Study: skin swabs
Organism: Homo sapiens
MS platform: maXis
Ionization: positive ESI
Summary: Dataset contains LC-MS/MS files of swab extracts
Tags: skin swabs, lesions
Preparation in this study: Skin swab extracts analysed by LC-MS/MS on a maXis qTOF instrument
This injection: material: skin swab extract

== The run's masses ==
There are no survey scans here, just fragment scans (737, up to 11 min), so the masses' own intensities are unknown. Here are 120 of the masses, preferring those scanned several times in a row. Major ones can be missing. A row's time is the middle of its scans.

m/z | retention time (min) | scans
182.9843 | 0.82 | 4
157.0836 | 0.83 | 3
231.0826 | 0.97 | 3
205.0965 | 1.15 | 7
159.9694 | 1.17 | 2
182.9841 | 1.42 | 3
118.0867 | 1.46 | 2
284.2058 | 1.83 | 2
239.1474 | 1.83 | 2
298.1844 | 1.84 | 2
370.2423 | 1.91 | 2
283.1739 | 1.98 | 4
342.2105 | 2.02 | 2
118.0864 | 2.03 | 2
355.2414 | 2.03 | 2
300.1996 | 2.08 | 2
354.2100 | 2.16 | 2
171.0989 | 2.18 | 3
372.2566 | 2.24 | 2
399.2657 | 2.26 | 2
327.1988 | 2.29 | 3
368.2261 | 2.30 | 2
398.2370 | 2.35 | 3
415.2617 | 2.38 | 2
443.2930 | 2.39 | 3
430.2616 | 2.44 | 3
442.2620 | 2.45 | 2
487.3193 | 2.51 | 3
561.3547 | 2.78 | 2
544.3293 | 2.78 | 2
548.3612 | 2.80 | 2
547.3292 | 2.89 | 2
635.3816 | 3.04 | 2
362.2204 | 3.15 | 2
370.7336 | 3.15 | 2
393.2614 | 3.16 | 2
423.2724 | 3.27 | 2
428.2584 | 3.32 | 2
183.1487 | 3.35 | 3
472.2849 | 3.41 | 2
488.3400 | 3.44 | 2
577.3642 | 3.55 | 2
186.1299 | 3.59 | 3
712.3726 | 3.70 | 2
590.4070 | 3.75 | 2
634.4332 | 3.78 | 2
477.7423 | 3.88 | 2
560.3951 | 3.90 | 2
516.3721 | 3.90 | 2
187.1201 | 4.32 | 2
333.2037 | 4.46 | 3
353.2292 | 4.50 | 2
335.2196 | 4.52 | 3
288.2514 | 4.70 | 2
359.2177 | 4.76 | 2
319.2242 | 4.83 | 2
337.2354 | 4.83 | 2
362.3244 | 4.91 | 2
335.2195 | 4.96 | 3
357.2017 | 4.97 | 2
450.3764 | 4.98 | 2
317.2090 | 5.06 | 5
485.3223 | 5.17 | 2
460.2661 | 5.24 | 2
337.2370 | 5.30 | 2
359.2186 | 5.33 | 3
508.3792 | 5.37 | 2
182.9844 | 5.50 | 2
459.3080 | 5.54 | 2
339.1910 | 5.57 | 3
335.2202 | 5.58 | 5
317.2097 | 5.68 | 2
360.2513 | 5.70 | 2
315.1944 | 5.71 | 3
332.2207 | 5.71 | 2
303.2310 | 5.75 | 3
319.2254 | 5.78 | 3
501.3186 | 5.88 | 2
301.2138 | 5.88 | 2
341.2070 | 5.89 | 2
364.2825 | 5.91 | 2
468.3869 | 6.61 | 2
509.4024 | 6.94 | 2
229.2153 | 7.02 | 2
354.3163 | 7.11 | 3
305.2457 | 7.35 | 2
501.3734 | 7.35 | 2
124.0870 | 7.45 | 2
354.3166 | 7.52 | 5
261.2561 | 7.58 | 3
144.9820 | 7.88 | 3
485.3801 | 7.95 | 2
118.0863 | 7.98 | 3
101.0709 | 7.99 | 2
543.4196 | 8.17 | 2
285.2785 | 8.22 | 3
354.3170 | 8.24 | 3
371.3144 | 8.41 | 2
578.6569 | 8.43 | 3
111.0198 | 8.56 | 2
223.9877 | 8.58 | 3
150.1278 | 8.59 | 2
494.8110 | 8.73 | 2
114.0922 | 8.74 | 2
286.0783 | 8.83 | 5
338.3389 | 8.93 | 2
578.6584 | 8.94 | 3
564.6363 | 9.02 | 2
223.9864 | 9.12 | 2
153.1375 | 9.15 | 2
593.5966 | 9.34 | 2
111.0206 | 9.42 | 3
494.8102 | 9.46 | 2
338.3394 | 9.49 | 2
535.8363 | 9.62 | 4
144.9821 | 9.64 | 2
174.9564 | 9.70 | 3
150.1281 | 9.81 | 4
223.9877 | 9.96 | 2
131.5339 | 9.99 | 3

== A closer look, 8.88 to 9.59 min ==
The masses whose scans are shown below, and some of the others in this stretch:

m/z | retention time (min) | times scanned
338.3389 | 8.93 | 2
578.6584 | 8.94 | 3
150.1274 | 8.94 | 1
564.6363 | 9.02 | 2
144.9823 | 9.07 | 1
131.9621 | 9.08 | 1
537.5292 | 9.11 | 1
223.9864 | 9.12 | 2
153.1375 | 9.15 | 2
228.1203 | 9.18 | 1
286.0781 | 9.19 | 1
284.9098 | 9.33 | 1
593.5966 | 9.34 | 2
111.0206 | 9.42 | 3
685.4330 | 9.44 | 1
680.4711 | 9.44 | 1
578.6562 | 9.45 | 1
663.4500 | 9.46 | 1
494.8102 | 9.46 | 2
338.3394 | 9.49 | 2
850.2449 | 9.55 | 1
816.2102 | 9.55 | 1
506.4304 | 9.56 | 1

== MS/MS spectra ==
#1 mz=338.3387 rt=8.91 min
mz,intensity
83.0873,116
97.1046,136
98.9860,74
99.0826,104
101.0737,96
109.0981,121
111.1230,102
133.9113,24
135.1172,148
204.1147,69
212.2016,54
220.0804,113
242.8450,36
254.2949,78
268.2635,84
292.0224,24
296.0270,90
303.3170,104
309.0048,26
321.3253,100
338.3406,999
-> Tentative composition C22H44NO+. This scan alone may not settle the call.

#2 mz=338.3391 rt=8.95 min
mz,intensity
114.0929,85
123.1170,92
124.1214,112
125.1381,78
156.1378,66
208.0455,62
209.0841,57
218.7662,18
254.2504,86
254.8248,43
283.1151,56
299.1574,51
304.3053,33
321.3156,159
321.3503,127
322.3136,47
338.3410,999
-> Tentative composition C22H44NO+. This scan alone may not settle the call.

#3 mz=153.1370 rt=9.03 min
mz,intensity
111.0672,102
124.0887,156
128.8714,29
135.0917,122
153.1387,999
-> Tentative composition C9H17N2+. This scan alone may not settle the call.

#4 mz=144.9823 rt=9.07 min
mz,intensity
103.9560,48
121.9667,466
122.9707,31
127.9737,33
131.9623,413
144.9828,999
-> Tentative composition C5H2N2NaS+. This scan alone may not settle the call.

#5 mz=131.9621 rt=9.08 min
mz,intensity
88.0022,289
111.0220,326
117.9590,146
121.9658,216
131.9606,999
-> Likely inorganic or metal-containing ion. This scan alone may not settle the call. Estimated probability 0.76.

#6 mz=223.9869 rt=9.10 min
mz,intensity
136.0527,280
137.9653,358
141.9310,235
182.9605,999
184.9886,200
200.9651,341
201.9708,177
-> Likely inorganic or metal-containing ion. This scan alone may not settle the call. Estimated probability 0.69.

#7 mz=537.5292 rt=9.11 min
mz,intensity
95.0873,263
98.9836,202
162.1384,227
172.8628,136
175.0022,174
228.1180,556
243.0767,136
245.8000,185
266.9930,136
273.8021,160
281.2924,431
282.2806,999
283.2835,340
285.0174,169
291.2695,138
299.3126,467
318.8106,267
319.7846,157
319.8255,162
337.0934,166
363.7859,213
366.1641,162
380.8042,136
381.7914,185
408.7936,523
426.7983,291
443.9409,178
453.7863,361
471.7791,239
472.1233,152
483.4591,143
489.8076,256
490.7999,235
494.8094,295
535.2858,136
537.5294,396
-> Tentative composition C34H69N2O2+. This scan alone may not settle the call. Much of the strong signal is not assigned to this ion.

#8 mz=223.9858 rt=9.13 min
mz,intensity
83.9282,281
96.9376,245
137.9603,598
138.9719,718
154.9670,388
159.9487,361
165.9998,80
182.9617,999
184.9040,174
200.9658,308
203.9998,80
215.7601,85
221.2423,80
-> Likely inorganic or metal-containing ion. This scan alone may not settle the call. Estimated probability 0.72.

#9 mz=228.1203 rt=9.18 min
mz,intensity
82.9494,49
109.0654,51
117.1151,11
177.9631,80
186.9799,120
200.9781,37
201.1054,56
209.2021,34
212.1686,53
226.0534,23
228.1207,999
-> Composition C9H19NNaO4+; not identified further. Another ion of the same compound would help confirm this.

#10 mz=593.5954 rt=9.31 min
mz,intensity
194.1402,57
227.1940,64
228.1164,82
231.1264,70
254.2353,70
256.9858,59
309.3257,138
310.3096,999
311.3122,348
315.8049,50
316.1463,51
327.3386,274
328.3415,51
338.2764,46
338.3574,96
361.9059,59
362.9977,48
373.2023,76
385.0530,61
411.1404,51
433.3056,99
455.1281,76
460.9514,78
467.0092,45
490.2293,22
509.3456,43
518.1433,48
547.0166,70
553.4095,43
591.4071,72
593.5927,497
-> Tentative composition C38H77N2O2+. Estimated probability 0.58.
Ranked candidates for C38H76N2O2 [M+H]+:
  44% CCCCCCCCCCCCCCCCCC(=O)NCCNC(=O)CCCCCCCCCCCCCCCCC
  56% something else

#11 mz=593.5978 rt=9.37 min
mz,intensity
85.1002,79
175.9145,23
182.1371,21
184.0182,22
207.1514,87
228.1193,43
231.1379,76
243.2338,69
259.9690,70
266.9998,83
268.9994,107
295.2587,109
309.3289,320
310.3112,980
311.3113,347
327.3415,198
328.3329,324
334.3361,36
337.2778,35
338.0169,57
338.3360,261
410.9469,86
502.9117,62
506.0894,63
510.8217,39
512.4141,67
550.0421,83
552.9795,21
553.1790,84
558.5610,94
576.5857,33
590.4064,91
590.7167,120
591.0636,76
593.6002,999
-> Tentative composition C38H77N2O2+. Estimated probability 0.65.
Ranked candidates for C38H76N2O2 [M+H]+:
  44% CCCCCCCCCCCCCCCCCC(=O)NCCNC(=O)CCCCCCCCCCCCCCCCC
  6% CC(C)CCCCCCCCCCCCCCC(=O)NCCNC(=O)CCCCCCCCCCCCCCC(C)C
  50% something else

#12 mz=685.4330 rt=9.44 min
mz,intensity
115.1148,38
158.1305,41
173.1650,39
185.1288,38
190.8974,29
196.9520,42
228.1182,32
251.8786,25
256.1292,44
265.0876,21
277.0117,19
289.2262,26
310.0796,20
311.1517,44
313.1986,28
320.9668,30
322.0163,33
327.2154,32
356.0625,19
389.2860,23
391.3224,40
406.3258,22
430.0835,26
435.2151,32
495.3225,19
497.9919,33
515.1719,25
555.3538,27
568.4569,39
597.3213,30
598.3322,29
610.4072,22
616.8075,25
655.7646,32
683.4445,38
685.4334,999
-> Composition C42H63NaO4P+; not identified further. Another ion of the same compound would help confirm this.

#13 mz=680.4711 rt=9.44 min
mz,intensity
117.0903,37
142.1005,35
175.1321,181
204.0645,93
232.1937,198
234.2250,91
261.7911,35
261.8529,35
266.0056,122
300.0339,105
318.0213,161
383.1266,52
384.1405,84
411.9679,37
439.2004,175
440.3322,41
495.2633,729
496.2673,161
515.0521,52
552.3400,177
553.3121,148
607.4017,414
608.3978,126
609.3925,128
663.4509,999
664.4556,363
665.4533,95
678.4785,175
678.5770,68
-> Tentative composition C42H67NO4P+. This scan alone may not settle the call. Estimated probability 0.78.

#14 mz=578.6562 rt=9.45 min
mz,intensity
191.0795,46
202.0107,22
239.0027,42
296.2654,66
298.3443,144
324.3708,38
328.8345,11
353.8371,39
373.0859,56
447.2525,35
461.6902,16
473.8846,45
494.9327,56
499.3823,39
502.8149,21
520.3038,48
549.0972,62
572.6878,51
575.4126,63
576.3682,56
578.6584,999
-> Tentative composition C40H84N+. This scan alone may not settle the call.

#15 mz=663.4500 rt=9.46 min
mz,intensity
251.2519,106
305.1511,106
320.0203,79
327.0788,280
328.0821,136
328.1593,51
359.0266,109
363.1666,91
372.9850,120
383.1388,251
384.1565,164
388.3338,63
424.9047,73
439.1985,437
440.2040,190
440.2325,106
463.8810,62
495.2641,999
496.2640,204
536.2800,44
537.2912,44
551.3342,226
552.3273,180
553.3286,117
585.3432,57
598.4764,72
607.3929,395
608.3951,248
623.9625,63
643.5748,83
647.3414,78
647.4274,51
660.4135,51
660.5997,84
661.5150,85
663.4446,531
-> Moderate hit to Tris(2,4-di-tert-butylphenyl)phosphate, CC(C)(C)c1ccc(OP(=O)(Oc2ccc(C(C)(C)C)cc2C(C)(C)C)Oc2ccc(C(C)(C)C)cc2C(C)(C)C)c(C(C)(C)C)c1; C42H63O4P as [M+H]+. The formula is firmer than the structure. (Organic acids and derivatives > Organic phosphoric acids and derivatives)

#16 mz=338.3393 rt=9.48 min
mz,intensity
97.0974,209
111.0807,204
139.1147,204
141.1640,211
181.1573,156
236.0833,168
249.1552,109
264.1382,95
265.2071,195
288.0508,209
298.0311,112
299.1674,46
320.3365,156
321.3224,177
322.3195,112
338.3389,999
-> Tentative composition C22H44NO+. This scan alone may not settle the call.

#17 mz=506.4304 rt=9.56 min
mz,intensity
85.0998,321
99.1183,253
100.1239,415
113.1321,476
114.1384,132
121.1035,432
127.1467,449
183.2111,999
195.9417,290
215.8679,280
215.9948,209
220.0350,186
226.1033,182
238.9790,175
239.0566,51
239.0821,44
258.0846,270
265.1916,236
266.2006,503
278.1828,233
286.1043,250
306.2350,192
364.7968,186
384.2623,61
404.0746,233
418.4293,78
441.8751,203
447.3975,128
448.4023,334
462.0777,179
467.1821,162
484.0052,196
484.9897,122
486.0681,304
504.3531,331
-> Fragments with one fitting formula: 127.1467 C9H19+, 113.1321 C8H17+, 99.1183 C7H15+, 85.0998 C6H13+. Tentative formulas, best first: C30H56N3O3+ 0.12. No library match.

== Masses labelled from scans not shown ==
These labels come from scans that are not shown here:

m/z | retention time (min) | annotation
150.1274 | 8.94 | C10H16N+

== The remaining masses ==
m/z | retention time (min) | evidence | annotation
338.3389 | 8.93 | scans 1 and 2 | tentatively C22H44NO+
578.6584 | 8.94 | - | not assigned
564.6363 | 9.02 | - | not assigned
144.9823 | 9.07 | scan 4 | tentatively C5H2N2NaS+
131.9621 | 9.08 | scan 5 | probably an inorganic or metal-containing ion
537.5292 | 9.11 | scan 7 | tentatively C34H69N2O2+ (the spectrum may be mixed)
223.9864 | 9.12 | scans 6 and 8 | probably an inorganic or metal-containing ion
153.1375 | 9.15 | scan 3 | tentatively C9H17N2+
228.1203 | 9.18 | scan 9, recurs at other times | probably C9H19NNaO4+ (perhaps background, or a peak's tail)
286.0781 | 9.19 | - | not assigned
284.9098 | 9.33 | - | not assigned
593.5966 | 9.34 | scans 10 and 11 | tentatively C38H77N2O2+
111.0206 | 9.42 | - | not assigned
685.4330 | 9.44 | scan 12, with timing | probably [M+Na]+ of the molecule that gives 663.4500 (tentatively Tris(2,4-di-tert-butylphenyl)phosphate or an isomer), usually a lab contaminant
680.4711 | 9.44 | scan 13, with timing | probably [M+NH4]+ of the molecule that gives 663.4500 (tentatively Tris(2,4-di-tert-butylphenyl)phosphate or an isomer), usually a lab contaminant
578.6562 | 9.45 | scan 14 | tentatively C40H84N+
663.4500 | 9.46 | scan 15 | tentatively Tris(2,4-di-tert-butylphenyl)phosphate or an isomer, C42H63O4P [M+H]+, usually a lab contaminant
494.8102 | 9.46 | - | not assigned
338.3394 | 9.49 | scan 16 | tentatively C22H44NO+
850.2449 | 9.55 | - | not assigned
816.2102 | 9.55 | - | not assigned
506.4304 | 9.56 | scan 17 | not assigned

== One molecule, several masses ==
- At 9.46 min, 3 masses probably come from one molecule, tentatively Tris(2,4-di-tert-butylphenyl)phosphate or an isomer (C42H63O4P), usually a lab contaminant: 663.4500 [M+H]+, 685.4330 [M+Na]+ and 680.4711 [M+NH4]+.